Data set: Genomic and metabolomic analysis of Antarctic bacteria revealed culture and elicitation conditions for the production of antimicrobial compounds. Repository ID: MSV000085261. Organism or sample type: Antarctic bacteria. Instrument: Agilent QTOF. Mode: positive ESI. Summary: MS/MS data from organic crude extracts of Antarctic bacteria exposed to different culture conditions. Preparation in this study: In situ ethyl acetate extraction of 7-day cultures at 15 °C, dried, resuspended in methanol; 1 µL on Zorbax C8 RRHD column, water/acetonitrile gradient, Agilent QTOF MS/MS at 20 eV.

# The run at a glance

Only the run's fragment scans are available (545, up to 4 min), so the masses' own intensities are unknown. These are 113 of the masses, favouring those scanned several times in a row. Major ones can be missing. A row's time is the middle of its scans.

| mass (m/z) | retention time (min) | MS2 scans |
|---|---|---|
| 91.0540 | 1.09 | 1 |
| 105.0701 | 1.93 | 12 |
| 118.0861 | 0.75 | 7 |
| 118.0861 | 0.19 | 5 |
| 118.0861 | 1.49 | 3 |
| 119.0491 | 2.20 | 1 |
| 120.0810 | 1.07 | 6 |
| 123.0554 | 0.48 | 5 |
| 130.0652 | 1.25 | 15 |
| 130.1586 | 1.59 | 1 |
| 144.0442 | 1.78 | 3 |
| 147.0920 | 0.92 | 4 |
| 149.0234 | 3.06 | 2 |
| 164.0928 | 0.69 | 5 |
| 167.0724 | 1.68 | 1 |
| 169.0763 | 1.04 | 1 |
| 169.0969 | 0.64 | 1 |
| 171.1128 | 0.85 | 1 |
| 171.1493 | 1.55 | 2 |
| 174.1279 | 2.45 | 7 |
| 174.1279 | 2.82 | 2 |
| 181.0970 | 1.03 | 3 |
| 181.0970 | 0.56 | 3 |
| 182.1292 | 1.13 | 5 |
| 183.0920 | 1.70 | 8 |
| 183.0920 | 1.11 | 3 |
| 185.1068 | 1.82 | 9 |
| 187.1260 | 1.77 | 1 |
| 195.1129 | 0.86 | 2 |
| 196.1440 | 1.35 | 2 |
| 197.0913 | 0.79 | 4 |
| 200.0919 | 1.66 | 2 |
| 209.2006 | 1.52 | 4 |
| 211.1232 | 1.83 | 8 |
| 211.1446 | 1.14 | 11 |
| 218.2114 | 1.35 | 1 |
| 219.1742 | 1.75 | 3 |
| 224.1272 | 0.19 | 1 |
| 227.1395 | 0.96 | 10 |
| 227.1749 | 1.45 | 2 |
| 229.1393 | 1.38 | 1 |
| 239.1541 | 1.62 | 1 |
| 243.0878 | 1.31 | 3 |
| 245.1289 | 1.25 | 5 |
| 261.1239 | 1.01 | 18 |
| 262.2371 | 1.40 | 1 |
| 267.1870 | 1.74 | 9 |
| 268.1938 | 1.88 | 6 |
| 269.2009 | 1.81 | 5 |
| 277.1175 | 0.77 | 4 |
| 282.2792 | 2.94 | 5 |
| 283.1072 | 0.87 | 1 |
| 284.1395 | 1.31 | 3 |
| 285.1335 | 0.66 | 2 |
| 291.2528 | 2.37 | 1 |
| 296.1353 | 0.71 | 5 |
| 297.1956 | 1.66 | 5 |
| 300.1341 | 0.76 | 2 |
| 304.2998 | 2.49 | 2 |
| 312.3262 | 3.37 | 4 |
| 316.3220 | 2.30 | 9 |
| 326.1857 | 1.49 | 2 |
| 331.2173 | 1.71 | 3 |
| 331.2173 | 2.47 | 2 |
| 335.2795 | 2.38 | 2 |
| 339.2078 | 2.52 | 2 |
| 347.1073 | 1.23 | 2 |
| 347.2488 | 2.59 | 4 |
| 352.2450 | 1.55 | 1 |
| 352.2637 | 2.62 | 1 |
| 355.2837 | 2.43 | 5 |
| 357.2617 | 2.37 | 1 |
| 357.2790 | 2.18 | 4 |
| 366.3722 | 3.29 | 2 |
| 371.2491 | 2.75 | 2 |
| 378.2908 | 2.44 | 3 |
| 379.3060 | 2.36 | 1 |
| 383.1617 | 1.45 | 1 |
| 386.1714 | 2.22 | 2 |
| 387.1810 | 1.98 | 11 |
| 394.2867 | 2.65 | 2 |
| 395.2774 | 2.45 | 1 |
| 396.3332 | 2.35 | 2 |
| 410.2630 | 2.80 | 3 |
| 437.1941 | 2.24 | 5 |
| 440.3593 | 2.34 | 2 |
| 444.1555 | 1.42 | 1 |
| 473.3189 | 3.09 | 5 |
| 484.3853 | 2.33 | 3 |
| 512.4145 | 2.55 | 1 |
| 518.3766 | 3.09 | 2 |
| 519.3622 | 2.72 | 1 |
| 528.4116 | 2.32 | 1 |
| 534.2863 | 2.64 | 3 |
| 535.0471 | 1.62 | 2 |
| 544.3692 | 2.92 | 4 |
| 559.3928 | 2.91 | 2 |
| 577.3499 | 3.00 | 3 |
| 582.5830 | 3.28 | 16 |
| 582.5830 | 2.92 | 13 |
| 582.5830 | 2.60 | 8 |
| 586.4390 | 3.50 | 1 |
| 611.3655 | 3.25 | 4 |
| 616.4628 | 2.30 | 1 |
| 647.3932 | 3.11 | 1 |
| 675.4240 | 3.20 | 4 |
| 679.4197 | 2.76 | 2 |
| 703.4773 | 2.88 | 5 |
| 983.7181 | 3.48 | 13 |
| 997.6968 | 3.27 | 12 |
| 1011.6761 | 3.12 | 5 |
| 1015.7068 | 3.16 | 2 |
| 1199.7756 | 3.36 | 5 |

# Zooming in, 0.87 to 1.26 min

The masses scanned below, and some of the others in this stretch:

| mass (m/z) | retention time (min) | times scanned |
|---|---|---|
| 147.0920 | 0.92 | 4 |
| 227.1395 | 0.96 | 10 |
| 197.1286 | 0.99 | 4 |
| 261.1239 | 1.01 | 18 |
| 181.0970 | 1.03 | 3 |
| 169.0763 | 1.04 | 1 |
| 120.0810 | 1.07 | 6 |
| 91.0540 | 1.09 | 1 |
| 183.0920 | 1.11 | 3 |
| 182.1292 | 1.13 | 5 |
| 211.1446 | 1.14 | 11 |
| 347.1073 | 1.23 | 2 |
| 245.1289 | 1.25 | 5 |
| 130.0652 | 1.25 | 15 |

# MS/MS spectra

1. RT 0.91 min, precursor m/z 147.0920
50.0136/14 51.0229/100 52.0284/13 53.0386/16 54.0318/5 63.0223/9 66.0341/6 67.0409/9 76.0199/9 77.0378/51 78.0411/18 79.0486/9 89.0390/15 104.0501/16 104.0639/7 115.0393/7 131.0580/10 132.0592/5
Likely Dimethylbenzimidazole, Cc1cc2nc[nH]c2cc1C (C9H10N2, [M+H]+).
Structure candidates for C9H10N2 [M+H]+, most likely first:
  0.71 Dimethylbenzimidazole, Cc1cc2nc[nH]c2cc1C
  0.29 not listed
Assigned peaks:
  51.0229 C4H3+
  53.0386 C4H5+
  63.0223 C5H3+
  66.0341 C4H4N+
  77.0378 C6H5+ phenyl
  89.0390 C7H5+
  104.0501 C7H6N+

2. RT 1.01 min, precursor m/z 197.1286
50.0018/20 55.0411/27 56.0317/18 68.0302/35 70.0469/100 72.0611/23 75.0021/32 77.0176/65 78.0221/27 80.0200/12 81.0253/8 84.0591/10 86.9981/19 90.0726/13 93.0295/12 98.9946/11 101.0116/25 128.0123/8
Tentative composition C10H17N2O2+. A better scan would help confirm this. Much of the strong signal is not assigned to this ion.

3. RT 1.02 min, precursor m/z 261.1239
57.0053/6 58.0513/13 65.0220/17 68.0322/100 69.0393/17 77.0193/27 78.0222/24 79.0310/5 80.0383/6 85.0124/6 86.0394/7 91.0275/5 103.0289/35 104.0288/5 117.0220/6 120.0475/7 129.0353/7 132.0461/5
Composition C14H17N2O3+; not identified further. A better scan would help confirm this. Much of the strong signal is not assigned to this ion.

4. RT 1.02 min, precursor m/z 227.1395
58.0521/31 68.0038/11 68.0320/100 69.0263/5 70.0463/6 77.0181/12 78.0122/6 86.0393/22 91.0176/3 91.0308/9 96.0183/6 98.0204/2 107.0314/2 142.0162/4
Composition C11H19N2O3+; not identified further. A better scan would help confirm this. Much of the strong signal is not assigned to this ion.

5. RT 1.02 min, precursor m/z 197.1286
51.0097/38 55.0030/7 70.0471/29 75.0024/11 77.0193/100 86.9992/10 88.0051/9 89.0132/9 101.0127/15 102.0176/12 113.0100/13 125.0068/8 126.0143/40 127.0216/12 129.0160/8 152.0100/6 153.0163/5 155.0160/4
Tentative composition C10H17N2O2+. A better scan would help confirm this. Much of the strong signal is not assigned to this ion.

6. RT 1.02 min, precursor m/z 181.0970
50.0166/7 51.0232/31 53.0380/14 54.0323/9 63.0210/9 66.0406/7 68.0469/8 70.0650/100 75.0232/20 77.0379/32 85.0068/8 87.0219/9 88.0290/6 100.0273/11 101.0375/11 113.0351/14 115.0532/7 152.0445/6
Tentative composition C9H13N2O2+. A better scan would help confirm this.
Assigned peaks:
  51.0232 C4H3+
  53.0380 C4H5+
  54.0323 C3H4N+
  70.0650 C4H8N+
  77.0379 C6H5+
  101.0375 C8H5+
  113.0351 C4H5N2O2+

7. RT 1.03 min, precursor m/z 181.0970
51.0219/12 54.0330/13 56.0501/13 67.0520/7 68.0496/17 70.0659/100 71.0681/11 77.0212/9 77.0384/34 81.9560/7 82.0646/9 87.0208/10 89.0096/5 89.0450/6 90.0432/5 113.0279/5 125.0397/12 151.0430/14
Tentative composition C9H13N2O2+.
Assigned peaks:
  51.0219 C4H3+
  54.0330 C3H4N+
  56.0501 C3H6N+
  68.0496 C4H6N+
  70.0659 C4H8N+
  77.0384 C6H5+
  82.0646 C5H8N+

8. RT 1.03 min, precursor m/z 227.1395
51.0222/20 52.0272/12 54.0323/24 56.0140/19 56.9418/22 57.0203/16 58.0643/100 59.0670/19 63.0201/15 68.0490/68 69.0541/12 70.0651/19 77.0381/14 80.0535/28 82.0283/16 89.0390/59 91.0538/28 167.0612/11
Tentatively cyclo(L-Leu-L-4-Hyp), CC(C)CC1NC(=O)C2CC(O)CN2C1=O or a related isomer (C11H18N2O3, [M+H]+). Likely class: Carboxylic acids and derivatives. A better scan would help confirm this.
Structure candidates for C11H18N2O3 [M+H]+, most likely first:
  0.21 cyclo(L-Leu-L-4-Hyp), CC(C)CC1NC(=O)C2CC(O)CN2C1=O
  0.05 CC(C)CC1NC(=O)C2C(O)CCN2C1=O
  0.04 CCC(C)C1NC(=O)C2CC(O)CN2C1=O
  0.04 CCC(C)C1NC(=O)C2C(O)CCN2C1=O
  0.66 not listed
Assigned peaks:
  51.0222 C4H3+
  54.0323 C3H4N+
  56.0140 C2H2NO+
  58.0643 C3H8N+
  68.0490 C4H6N+
  70.0651 C4H8N+
  77.0381 C6H5+
  82.0283 C4H4NO+
  89.0390 C7H5+
  91.0538 C7H7+

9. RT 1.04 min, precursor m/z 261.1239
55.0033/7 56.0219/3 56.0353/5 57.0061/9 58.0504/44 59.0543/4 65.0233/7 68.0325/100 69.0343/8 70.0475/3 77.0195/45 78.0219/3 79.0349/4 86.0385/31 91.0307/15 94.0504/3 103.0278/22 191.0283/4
Composition C14H17N2O3+; not identified further. A better scan would help confirm this. Much of the strong signal is not assigned to this ion.

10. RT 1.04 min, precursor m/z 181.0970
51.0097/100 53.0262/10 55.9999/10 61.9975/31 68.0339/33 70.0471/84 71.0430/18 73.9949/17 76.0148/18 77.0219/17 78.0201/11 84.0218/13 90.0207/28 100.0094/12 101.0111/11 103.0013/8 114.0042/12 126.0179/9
Tentative composition C9H13N2O2+. A better scan would help confirm this. Much of the strong signal is not assigned to this ion.

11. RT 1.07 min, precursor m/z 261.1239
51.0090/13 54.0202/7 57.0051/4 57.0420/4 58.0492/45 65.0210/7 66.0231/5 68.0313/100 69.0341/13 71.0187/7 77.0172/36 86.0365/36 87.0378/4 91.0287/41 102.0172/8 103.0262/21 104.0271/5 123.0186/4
Composition C14H17N2O3+; not identified further. A better scan would help confirm this. Much of the strong signal is not assigned to this ion.

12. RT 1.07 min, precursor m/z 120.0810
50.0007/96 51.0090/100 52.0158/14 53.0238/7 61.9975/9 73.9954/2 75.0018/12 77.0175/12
Composition C8H10N+; not identified further. A better scan would help confirm this. Much of the strong signal is not assigned to this ion.

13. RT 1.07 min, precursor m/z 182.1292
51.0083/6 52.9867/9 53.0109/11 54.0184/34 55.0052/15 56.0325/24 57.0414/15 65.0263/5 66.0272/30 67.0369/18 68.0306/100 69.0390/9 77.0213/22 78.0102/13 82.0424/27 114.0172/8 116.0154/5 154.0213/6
Tentative composition C9H16N3O+. A better scan would help confirm this. Much of the strong signal is not assigned to this ion.

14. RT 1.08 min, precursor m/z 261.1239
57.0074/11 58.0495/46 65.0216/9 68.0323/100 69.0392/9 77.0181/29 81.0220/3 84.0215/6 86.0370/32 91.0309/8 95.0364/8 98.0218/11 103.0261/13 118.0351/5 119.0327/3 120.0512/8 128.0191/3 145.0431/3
Tentative composition C14H17N2O3+. A better scan would help confirm this. Much of the strong signal is not assigned to this ion.

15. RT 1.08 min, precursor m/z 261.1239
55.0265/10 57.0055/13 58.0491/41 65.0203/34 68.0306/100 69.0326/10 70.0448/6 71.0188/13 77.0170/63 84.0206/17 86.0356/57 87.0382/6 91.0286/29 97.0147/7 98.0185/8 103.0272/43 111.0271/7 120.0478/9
Tentative composition C14H17N2O3+. A better scan would help confirm this. Much of the strong signal is not assigned to this ion.

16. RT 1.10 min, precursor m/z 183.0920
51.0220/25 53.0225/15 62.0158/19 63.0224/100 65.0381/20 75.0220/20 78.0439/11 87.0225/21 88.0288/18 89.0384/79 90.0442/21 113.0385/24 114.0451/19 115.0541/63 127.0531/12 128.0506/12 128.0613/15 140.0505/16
[M+H]+ of C12H10N2; best candidate, uncertain: Harman, Cc1nccc2c1[nH]c1ccccc12.
Structure candidates for C12H10N2 [M+H]+, most likely first:
  0.53 Harman, Cc1nccc2c1[nH]c1ccccc12
  0.03 Marinoquinoline A, Cc1nc2ccccc2c2cc[nH]c12
  0.44 not listed
Assigned peaks:
  51.0220 C4H3+
  63.0224 C5H3+
  65.0381 C5H5+
  89.0384 C7H5+
  113.0385 C9H5+
  115.0541 C9H7+
  127.0531 C10H7+
  128.0506 C9H6N+
  140.0505 C10H6N+

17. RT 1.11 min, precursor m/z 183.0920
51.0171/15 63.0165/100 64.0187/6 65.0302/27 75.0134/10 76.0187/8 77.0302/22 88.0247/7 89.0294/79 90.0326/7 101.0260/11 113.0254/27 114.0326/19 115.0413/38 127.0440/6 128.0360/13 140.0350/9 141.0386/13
Tentative composition C12H11N2+. A better scan would help confirm this. Much of the strong signal is not assigned to this ion.

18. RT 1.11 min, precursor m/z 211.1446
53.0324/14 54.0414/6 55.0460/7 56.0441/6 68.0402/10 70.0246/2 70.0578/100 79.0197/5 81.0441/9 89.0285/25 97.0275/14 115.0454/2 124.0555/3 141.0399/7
Composition C11H19N2O2+; not identified further. A better scan would help confirm this. Much of the strong signal is not assigned to this ion.

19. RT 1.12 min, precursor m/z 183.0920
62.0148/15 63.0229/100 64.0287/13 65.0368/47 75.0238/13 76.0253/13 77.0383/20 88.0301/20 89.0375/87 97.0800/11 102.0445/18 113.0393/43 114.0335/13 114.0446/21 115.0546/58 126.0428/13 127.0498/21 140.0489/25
[M+H]+ of C12H10N2; best candidate, uncertain: Harman, Cc1nccc2c1[nH]c1ccccc12.
Structure candidates for C12H10N2 [M+H]+, most likely first:
  0.53 Harman, Cc1nccc2c1[nH]c1ccccc12
  0.03 Marinoquinoline A, Cc1nc2ccccc2c2cc[nH]c12
  0.44 not listed
Assigned peaks:
  63.0229 C5H3+
  65.0368 C5H5+
  77.0383 C6H5+
  89.0375 C7H5+
  113.0393 C9H5+
  115.0546 C9H7+
  140.0489 C10H6N+

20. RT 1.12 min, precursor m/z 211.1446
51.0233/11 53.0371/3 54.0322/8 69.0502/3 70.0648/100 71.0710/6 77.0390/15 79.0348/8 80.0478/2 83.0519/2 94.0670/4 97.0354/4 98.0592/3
Tentatively Cyclo(proline-leucine), CC(C)CC1NC(=O)C2CCCN2C1=O or a related isomer (C11H18N2O2, [M+H]+). Likely class: Carboxylic acids and derivatives.
Assigned peaks:
  51.0233 C4H3+
  54.0322 C3H4N+
  70.0648 C4H8N+
  77.0390 C6H5+

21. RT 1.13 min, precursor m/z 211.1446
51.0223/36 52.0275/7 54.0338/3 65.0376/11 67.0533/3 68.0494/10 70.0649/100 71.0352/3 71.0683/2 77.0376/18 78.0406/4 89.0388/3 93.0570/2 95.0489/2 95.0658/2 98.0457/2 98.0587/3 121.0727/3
Tentatively Cyclo(proline-leucine), CC(C)CC1NC(=O)C2CCCN2C1=O or a related isomer (C11H18N2O2, [M+H]+). Likely class: Carboxylic acids and derivatives.
Assigned peaks:
  51.0223 C4H3+
  65.0376 C5H5+
  68.0494 C4H6N+
  70.0649 C4H8N+
  77.0376 C6H5+

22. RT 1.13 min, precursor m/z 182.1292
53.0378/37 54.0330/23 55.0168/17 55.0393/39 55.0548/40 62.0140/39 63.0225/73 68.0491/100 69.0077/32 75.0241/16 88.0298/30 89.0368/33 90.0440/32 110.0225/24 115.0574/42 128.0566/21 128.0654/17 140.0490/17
Tentative composition C9H16N3O+.
Assigned peaks:
  53.0378 C4H5+
  54.0330 C3H4N+
  55.0168 C3H3O+
  55.0548 C4H7+
  63.0225 C5H3+
  68.0491 C4H6N+
  69.0077 C2HN2O+
  89.0368 C7H5+

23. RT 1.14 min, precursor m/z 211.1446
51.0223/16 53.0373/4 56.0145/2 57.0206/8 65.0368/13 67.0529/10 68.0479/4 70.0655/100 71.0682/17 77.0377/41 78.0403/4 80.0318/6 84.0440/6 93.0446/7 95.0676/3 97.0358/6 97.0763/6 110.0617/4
Tentatively Cyclo(proline-leucine), CC(C)CC1NC(=O)C2CCCN2C1=O or a related isomer (C11H18N2O2, [M+H]+). Likely class: Carboxylic acids and derivatives.
Assigned peaks:
  51.0223 C4H3+
  53.0373 C4H5+
  65.0368 C5H5+
  67.0529 C5H7+
  68.0479 C4H6N+
  70.0655 C4H8N+
  77.0377 C6H5+
  84.0440 C4H6NO+
  93.0446 C5H5N2+
  97.0763 C5H9N2+

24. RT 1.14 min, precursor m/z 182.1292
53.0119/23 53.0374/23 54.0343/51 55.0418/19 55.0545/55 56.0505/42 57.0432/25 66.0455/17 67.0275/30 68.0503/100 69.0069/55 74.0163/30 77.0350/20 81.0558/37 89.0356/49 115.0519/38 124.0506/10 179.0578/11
Ion C9H16N3O+, likely [M+H]+ of C9H15N3O; structure open. A better scan would help confirm this.
Assigned peaks:
  53.0119 C2HN2+
  53.0374 C4H5+
  54.0343 C3H4N+
  55.0545 C4H7+
  56.0505 C3H6N+
  57.0432 C2H5N2+
  67.0275 C3H3N2+
  68.0503 C4H6N+
  69.0069 C2HN2O+
  124.0506 C5H6N3O+

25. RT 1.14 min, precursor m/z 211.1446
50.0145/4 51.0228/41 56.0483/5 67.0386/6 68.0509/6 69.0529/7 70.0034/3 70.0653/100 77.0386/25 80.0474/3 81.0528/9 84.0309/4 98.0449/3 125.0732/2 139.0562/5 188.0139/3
Tentatively Cyclo(proline-leucine), CC(C)CC1NC(=O)C2CCCN2C1=O or a related isomer (C11H18N2O2, [M+H]+). Likely class: Carboxylic acids and derivatives.
Assigned peaks:
  51.0228 C4H3+
  56.0483 C3H6N+
  68.0509 C4H6N+
  70.0653 C4H8N+
  77.0386 C6H5+

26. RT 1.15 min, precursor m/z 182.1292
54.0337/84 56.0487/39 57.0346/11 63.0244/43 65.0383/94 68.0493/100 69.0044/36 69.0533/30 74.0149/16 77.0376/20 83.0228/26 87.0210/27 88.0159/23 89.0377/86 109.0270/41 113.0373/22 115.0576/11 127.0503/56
Tentative composition C9H16N3O+.
Assigned peaks:
  54.0337 C3H4N+
  56.0487 C3H6N+
  57.0346 C3H5O+
  63.0244 C5H3+
  65.0383 C5H5+
  68.0493 C4H6N+
  77.0376 C6H5+
  83.0228 C3H3N2O+
  89.0377 C7H5+

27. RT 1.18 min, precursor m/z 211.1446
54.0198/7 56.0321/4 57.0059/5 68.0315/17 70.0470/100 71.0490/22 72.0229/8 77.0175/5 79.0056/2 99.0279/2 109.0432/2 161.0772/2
Tentative composition C11H19N2O2+. Much of the strong signal is not assigned to this ion.

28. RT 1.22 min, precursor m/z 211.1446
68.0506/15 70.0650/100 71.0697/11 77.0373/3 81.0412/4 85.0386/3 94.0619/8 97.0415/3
Tentatively Cyclo(proline-leucine), CC(C)CC1NC(=O)C2CCCN2C1=O or a related isomer (C11H18N2O2, [M+H]+). Likely class: Carboxylic acids and derivatives.
Assigned peaks:
  68.0506 C4H6N+
  70.0650 C4H8N+

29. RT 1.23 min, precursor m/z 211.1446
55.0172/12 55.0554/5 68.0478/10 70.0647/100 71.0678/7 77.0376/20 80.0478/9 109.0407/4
Tentatively Cyclo(proline-leucine), CC(C)CC1NC(=O)C2CCCN2C1=O or a related isomer (C11H18N2O2, [M+H]+). Likely class: Carboxylic acids and derivatives.
Assigned peaks:
  55.0172 C3H3O+
  55.0554 C4H7+
  68.0478 C4H6N+
  70.0647 C4H8N+
  77.0376 C6H5+
  80.0478 C5H6N+
  109.0407 C5H5N2O+

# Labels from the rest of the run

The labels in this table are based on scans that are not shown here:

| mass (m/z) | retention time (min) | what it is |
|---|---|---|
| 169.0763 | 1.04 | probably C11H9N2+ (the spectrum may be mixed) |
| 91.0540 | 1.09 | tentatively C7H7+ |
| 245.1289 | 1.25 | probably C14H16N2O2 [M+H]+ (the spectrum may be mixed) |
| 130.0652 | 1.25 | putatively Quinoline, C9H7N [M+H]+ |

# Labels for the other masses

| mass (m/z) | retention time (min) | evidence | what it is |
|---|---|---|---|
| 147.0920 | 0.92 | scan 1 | likely Dimethylbenzimidazole, C9H10N2 [M+H]+ |
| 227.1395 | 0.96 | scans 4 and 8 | tentatively cyclo(L-Leu-L-4-Hyp) or an isomer, C11H18N2O3 [M+H]+ |
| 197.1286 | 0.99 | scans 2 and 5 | tentatively C10H17N2O2+ (the spectrum may be mixed) |
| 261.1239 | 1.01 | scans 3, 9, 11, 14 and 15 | probably C14H17N2O3+ (the spectrum may be mixed) |
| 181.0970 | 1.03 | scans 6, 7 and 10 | tentatively C9H13N2O2+ |
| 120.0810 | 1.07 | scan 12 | probably C8H10N+ (the spectrum may be mixed) |
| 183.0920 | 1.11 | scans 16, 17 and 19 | tentatively Harman, C12H10N2 [M+H]+ |
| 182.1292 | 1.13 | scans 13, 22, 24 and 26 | probably C9H15N3O [M+H]+ |
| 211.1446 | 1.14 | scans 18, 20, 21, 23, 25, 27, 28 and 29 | tentatively Cyclo(proline-leucine) or an isomer, C11H18N2O2 [M+H]+ |
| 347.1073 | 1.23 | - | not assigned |